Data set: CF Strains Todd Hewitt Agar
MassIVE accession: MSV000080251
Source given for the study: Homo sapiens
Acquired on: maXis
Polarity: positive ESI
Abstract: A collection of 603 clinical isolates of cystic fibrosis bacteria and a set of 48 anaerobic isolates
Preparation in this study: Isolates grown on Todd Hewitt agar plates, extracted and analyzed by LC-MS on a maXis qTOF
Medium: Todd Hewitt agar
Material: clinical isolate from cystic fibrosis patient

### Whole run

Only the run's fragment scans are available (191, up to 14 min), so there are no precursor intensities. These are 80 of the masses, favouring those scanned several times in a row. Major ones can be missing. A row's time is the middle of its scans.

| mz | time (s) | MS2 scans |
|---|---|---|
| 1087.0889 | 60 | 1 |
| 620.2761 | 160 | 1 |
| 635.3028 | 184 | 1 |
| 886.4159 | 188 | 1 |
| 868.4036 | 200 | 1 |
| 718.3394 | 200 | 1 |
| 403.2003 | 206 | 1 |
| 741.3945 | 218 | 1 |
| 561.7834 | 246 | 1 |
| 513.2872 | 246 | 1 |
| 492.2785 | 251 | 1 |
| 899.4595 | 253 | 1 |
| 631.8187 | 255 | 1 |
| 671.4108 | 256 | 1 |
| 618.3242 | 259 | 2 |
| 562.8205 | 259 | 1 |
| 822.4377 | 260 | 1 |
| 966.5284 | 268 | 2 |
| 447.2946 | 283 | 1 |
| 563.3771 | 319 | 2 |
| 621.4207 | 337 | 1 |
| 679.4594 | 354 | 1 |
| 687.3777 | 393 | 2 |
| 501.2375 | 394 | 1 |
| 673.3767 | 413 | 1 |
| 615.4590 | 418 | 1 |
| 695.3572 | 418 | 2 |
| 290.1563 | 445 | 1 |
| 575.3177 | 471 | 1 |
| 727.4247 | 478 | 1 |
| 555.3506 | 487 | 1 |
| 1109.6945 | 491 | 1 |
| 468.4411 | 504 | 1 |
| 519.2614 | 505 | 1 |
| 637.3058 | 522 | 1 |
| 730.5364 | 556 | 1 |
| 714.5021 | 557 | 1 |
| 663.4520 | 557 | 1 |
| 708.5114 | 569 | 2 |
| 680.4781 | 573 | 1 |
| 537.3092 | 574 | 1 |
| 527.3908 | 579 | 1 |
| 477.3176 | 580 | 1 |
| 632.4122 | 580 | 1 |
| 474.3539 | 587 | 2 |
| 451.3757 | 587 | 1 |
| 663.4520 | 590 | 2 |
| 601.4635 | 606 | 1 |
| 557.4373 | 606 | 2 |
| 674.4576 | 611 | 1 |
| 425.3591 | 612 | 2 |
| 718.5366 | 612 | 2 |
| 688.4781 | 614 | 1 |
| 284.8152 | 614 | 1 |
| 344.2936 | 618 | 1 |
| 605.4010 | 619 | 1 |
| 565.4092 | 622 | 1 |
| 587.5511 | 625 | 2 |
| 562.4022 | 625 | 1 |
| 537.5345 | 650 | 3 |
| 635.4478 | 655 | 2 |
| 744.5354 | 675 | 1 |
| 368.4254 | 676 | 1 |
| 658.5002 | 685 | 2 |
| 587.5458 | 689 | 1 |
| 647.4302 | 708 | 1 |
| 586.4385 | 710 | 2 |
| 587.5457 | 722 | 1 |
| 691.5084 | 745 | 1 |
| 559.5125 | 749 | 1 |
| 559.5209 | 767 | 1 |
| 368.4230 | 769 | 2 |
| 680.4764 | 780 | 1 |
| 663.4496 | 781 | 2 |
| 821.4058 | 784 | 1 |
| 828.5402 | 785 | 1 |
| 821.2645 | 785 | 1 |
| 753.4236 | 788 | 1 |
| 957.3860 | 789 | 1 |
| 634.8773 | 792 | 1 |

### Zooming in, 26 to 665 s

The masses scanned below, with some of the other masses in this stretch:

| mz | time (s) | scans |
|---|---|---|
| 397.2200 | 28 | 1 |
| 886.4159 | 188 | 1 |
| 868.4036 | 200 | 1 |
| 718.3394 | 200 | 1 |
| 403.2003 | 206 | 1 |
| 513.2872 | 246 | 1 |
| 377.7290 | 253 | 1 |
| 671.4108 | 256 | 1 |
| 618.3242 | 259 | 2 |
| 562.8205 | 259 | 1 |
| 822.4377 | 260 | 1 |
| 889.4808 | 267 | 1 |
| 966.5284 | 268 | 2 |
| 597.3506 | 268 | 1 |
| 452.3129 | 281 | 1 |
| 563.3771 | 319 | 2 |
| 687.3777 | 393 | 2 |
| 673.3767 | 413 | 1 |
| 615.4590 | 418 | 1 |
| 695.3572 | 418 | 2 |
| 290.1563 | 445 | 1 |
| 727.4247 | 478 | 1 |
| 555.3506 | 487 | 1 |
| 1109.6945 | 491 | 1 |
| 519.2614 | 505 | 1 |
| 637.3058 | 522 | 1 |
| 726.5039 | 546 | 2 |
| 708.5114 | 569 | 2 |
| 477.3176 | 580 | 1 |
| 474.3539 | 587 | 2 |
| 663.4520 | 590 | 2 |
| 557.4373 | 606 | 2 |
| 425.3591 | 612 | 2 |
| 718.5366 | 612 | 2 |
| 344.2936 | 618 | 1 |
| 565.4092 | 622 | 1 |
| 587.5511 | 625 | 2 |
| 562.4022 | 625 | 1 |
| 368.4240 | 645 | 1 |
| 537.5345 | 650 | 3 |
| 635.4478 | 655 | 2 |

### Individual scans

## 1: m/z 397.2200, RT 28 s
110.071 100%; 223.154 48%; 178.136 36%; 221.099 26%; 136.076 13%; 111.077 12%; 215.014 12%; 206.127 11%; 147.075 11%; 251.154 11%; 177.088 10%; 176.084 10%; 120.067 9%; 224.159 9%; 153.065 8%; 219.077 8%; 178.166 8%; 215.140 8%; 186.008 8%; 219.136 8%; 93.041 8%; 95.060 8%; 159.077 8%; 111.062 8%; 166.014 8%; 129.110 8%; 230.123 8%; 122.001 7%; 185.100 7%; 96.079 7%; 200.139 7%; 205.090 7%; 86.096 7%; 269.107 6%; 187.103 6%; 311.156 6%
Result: Tentatively CC(C)CC(NC(=O)C(N)Cc1cnc[nH]1)C(=O)NC(CCC(N)=O)C(=O)O or a related isomer (C17H28N6O5, [M+H]+). Class: Polypeptides. A better scan would help confirm this.
Chance of each structure for C17H28N6O5 [M+H]+: CC(C)CC(NC(=O)C(N)Cc1cnc[nH]1)C(=O)NC(CCC(N)=O)C(=O)O (9%); CCC(C)C(NC(=O)C(N)Cc1cnc[nH]1)C(=O)NC(CCC(N)=O)C(=O)O (3%); not listed (88%)
Peaks: 86.096 C5H12N+; 95.060 C5H7N2+; 96.079 C6H10N+; 110.071 C5H8N3+; 136.076 C8H10NO+; 147.075 C5H11N2O3+; 153.065 C7H9N2O2+; 159.077 C6H11N2O3+; 166.014 C7H4NO4+; 177.088 C7H9N6+; 178.166 C6H20N5O+; 200.139 C9H18N3O2+; 206.127 C11H16N3O+; 219.077 C11H11N2O3+; 230.123 C8H16N5O3+

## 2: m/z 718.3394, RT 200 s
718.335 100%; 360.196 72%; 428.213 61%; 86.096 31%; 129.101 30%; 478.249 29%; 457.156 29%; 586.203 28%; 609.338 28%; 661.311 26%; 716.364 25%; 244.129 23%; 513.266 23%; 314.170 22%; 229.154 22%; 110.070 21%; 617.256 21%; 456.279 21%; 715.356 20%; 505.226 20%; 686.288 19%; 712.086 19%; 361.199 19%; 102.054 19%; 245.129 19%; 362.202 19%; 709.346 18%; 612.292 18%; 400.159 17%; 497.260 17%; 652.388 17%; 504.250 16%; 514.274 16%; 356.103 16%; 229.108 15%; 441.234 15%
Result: Fragments with one fitting formula: 102.054 C4H8NO2+, 86.096 C5H12N+. Possible markers: 86.096 (leucine or isoleucine immonium).

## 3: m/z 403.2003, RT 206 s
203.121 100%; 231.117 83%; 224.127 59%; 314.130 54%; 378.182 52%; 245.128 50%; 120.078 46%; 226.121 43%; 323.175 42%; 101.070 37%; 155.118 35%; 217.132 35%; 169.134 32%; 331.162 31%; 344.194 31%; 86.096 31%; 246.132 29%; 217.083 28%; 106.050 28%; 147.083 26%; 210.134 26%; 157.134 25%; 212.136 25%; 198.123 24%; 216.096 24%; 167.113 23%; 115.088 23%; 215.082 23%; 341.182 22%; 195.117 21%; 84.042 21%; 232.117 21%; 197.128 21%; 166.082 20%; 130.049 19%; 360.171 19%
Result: Fragments with one fitting formula: 157.134 C8H17N2O+, 155.118 C8H15N2O+, 130.049 C5H8NO3+, 101.070 C4H9N2O+, 86.096 C5H12N+. Possible markers: 86.096 (leucine or isoleucine immonium).

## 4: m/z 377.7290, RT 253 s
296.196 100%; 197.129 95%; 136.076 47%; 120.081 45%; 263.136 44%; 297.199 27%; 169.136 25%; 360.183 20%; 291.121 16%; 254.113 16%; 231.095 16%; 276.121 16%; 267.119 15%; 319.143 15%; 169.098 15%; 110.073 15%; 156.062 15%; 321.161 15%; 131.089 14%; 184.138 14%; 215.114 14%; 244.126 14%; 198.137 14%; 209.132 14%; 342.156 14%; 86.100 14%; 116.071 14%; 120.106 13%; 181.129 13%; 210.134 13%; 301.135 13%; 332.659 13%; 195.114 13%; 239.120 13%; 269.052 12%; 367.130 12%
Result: Fragments with one fitting formula: 120.081 C8H10N+, 116.071 C5H10NO2+. Possible markers: 120.081 (phenylalanine immonium).

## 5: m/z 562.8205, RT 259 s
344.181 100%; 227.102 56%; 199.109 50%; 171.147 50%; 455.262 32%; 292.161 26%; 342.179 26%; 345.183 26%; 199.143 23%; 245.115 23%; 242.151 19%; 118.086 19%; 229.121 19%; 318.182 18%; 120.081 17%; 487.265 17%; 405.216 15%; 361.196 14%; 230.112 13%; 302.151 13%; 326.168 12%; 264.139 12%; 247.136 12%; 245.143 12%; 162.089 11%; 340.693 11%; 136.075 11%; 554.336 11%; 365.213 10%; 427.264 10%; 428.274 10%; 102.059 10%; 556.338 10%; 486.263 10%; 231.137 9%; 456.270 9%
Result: Fragments with one fitting formula: 120.081 C8H10N+, 118.086 C5H12NO2+. Possible markers: 120.081 (phenylalanine immonium).

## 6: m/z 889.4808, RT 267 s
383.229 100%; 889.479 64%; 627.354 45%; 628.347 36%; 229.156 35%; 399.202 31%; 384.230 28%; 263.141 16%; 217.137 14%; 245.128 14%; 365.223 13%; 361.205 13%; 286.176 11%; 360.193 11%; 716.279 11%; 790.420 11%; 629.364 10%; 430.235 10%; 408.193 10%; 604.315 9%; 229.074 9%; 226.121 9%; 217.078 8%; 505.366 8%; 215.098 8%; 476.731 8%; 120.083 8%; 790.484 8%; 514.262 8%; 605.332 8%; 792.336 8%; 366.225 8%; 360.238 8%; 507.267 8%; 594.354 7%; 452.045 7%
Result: Tentatively CCC(C)C(NC(=O)C1CCCN1C(=O)CNC(=O)C1CCCN1C(=O)C(Cc1ccccc1)NC(=O)C1CCCN1C(=O)C(Cc1ccc(O)cc1)NC(=O)C(N)C(C)C)C(=O)O or a related isomer (C46H64N8O10, [M+H]+). Class: Carboxylic acids and derivatives.
Chance of each structure for C46H64N8O10 [M+H]+: CCC(C)C(NC(=O)C1CCCN1C(=O)CNC(=O)C1CCCN1C(=O)C(Cc1ccccc1)NC(=O)C1CCCN1C(=O)C(Cc1ccc(O)cc1)NC(=O)C(N)C(C)C)C(=O)O (38%); not listed (62%)
Peaks: 226.121 C15H16NO+; 229.074 C16H9N2+; 245.128 C14H17N2O2+; 263.141 C19H19O+; 790.484 C43H64N7O7+ (C3HNO3 lost); 889.479 C46H65N8O10+ precursor

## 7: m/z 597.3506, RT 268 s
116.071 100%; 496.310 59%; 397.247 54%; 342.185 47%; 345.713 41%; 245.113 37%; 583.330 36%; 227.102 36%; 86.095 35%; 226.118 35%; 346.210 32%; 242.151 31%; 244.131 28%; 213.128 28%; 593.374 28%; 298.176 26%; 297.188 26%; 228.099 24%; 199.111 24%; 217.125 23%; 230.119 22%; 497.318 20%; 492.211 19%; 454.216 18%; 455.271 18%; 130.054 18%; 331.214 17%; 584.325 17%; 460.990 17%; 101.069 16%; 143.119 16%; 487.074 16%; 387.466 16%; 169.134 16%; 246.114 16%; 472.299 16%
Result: Fragments with one fitting formula: 143.119 C7H15N2O+, 116.071 C5H10NO2+, 101.069 C4H9N2O+, 86.095 C5H12N+. Possible markers: 86.095 (leucine or isoleucine immonium).

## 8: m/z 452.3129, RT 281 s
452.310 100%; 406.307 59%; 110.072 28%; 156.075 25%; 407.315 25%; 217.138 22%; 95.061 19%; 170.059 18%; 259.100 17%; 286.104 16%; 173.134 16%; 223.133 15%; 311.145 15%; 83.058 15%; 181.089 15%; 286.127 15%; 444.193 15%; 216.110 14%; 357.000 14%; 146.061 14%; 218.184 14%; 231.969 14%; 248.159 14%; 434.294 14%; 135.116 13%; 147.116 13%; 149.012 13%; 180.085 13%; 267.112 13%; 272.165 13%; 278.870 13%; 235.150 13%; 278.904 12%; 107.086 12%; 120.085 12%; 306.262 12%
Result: Losses from the precursor: CH2O2 to 406.307. Fragments with one fitting formula: 147.116 C11H15+, 135.116 C10H15+, 107.086 C8H11+, 95.061 C5H7N2+.

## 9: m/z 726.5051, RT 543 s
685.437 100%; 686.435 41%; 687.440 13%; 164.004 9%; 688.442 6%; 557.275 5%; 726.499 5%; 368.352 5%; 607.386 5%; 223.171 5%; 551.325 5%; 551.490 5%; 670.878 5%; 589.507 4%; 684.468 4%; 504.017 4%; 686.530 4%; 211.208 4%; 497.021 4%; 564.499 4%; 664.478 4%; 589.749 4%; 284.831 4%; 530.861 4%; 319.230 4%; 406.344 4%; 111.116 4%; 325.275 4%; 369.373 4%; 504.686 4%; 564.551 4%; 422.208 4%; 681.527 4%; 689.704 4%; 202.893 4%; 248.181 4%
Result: Tentative composition C38H74NNaO8P+. Much of the strong signal is not assigned to this ion.

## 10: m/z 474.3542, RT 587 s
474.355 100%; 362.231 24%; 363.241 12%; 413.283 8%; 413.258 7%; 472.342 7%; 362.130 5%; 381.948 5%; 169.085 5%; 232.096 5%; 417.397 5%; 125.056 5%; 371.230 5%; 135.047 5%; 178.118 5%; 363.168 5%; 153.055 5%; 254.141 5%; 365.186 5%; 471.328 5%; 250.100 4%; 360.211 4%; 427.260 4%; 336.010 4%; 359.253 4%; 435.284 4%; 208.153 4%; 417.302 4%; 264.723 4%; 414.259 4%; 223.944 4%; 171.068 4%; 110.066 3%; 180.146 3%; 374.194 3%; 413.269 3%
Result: Tentative composition C29H48NO4+. A better scan would help confirm this.

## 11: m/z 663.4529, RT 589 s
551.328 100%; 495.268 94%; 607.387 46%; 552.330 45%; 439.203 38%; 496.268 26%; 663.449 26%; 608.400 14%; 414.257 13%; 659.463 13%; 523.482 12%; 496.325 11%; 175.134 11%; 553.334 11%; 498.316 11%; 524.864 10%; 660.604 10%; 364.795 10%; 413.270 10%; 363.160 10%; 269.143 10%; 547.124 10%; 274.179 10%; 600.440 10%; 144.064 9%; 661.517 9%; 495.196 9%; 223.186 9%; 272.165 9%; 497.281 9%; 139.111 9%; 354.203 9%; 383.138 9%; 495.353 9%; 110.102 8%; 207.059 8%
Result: [M+H]+ of C42H63O4P; best candidate, uncertain: Tris(2,4-di-tert-butylphenyl)phosphate, CC(C)(C)c1ccc(OP(=O)(Oc2ccc(C(C)(C)C)cc2C(C)(C)C)Oc2ccc(C(C)(C)C)cc2C(C)(C)C)c(C(C)(C)C)c1.
Chance of each structure for C42H63O4P [M+H]+: Tris(2,4-di-tert-butylphenyl)phosphate, CC(C)(C)c1ccc(OP(=O)(Oc2ccc(C(C)(C)C)cc2C(C)(C)C)Oc2ccc(C(C)(C)C)cc2C(C)(C)C)c(C(C)(C)C)c1 (50%); tris(2,5-ditert-butylphenyl) phosphate, CC(C)(C)c1ccc(C(C)(C)C)c(OP(=O)(Oc2cc(C(C)(C)C)ccc2C(C)(C)C)Oc2cc(C(C)(C)C)ccc2C(C)(C)C)c1 (5%); tris(3,5-ditert-butylphenyl) phosphate, CC(C)(C)c1cc(OP(=O)(Oc2cc(C(C)(C)C)cc(C(C)(C)C)c2)Oc2cc(C(C)(C)C)cc(C(C)(C)C)c2)cc(C(C)(C)C)c1 (5%); tris(3,4-ditert-butylphenyl) phosphate, CC(C)(C)c1ccc(OP(=O)(Oc2ccc(C(C)(C)C)c(C(C)(C)C)c2)Oc2ccc(C(C)(C)C)c(C(C)(C)C)c2)cc1C(C)(C)C (3%); not listed (37%)
Peaks: 139.111 C9H15O+; 383.138 C22H24O4P+; 439.203 C26H32O4P+; 495.268 C30H40O4P+; 497.281 C30H42O4P+; 551.328 C34H48O4P+; 607.387 C38H56O4P+ (C4H8 lost); 663.449 C42H64O4P+ precursor

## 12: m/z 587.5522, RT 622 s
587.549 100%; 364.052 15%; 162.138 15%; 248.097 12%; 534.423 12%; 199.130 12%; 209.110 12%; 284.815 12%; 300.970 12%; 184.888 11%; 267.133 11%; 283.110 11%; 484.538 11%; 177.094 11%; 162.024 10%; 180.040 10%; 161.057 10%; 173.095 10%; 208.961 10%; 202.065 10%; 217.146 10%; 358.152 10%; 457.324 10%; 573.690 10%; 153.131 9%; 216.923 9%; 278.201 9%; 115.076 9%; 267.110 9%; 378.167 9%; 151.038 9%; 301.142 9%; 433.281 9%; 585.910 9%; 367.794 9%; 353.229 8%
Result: Composition C36H72N2NaO2+; not identified further. This ion alone may not settle the call. Much of the strong signal is not assigned to this ion.

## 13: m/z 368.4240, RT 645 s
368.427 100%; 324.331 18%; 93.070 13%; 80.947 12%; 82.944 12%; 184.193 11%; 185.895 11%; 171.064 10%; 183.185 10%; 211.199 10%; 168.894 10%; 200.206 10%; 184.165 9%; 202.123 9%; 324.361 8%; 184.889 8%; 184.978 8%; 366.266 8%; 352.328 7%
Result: Tentative composition C25H54N+. A better scan would help confirm this.

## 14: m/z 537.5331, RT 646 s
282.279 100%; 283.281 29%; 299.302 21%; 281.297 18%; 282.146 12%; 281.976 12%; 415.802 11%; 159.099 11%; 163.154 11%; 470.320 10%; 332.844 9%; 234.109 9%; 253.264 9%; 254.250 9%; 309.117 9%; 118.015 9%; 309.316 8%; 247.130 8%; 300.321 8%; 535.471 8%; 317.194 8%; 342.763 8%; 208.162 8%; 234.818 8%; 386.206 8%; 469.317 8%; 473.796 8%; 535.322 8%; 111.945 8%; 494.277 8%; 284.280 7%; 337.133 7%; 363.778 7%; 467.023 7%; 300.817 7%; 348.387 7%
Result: Tentative composition C34H69N2O2+. A better scan would help confirm this.
Chance of each structure for C34H68N2O2 [M+H]+: N-[2-(hexadecanoylamino)ethyl]hexadecanamide, CCCCCCCCCCCCCCCC(=O)NCCNC(=O)CCCCCCCCCCCCCCC (28%); 2-hexyl-N-[2-(2-hexyldecanoylamino)ethyl]decanamide, CCCCCCCCC(CCCCCC)C(=O)NCCNC(=O)C(CCCCCC)CCCCCCCC (3%); not listed (69%)
Peaks: 253.264 C16H33N2+; 281.297 C18H37N2+; 282.279 C18H36NO+; 299.302 C18H39N2O+; 309.316 C21H41O+

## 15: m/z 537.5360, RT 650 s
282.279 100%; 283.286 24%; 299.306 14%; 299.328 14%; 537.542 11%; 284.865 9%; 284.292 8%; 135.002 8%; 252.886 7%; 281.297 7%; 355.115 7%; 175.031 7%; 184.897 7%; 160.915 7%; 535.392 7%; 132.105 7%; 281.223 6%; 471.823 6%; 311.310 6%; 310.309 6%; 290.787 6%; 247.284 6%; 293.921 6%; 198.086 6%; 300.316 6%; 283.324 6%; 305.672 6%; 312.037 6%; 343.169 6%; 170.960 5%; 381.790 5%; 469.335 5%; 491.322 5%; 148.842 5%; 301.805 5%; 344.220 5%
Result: Tentative composition C34H69N2O2+.
Chance of each structure for C34H68N2O2 [M+H]+: N-[2-(hexadecanoylamino)ethyl]hexadecanamide, CCCCCCCCCCCCCCCC(=O)NCCNC(=O)CCCCCCCCCCCCCCC (20%); 2-hexyl-N-[2-(2-hexyldecanoylamino)ethyl]decanamide, CCCCCCCCC(CCCCCC)C(=O)NCCNC(=O)C(CCCCCC)CCCCCCCC (4%); not listed (76%)
Peaks: 282.279 C18H36NO+; 299.306 C18H39N2O+; 299.328 C20H43O+; 310.309 C20H40NO+

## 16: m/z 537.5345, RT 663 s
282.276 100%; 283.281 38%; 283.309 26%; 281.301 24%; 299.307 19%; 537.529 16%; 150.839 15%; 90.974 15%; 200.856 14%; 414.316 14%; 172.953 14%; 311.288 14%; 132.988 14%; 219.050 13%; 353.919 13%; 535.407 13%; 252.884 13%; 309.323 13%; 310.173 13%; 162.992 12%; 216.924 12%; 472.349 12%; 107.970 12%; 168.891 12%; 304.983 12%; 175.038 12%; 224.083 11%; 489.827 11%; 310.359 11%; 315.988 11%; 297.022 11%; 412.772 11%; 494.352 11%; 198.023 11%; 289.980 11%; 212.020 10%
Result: Tentative composition C34H69N2O2+. Much of the strong signal is not assigned to this ion.

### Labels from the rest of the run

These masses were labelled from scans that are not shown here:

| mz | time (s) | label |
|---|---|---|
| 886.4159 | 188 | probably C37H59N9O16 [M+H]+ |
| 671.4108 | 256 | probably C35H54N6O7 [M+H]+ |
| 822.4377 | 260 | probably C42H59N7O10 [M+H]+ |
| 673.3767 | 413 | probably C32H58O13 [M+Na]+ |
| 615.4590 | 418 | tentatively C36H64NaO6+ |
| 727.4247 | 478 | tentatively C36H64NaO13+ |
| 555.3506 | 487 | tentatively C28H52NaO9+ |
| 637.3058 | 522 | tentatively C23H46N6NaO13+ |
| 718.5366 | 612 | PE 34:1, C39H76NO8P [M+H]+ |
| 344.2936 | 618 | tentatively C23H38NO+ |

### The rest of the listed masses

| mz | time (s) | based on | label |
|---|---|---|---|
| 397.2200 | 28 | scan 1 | tentatively CC(C)CC(NC(=O)C(N)Cc1cnc[nH]1)C(=O)NC(CCC(N)=O)C(=O)O or an isomer, C17H28N6O5 [M+H]+ |
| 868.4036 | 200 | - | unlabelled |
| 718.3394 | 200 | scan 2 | unlabelled |
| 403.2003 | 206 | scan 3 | unlabelled |
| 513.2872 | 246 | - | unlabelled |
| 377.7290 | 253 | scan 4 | unlabelled |
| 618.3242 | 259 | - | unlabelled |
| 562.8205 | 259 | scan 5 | unlabelled |
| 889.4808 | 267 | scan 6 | tentatively CCC(C)C(NC(=O)C1CCCN1C(=O)CNC(=O)C1CCCN1C(=O)C(Cc1ccccc1)NC(=O)C1CCCN1C(=O)C(Cc1ccc(O)cc1)NC(=O)C(N)C(C)C)C(=O)O or an isomer, C46H64N8O10 [M+H]+ |
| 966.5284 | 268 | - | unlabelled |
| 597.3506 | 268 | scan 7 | unlabelled |
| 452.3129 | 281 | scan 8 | unlabelled |
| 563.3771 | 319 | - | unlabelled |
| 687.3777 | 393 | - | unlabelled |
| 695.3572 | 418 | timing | probably [M+2Na-H]+ of the molecule that gives 673.3767 (C32H58O13) |
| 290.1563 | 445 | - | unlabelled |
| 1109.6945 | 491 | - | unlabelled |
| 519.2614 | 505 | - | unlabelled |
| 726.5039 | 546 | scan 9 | tentatively C38H74NNaO8P+ (the spectrum may be mixed) |
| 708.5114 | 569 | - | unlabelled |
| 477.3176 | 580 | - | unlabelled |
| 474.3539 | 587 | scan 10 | tentatively C29H48NO4+ |
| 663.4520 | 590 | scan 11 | tentatively Tris(2,4-di-tert-butylphenyl)phosphate, C42H63O4P [M+H]+, usually a lab contaminant |
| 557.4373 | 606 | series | likely a PEG-type polymer or detergent, in a series with steps of C2H4O |
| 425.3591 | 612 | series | likely a PEG-type polymer or detergent, in a series with steps of C2H4O |
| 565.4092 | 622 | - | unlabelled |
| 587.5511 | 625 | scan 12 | probably C36H72N2NaO2+ (the spectrum may be mixed) |
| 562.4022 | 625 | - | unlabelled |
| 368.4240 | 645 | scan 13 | tentatively C25H54N+ |
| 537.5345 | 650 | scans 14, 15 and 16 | tentatively C34H69N2O2+ |
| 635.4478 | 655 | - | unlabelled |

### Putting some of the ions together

- At 413 s, 2 masses probably come from one molecule, C32H58O13: 673.3767 [M+Na]+ and 695.3572 [M+2Na-H]+.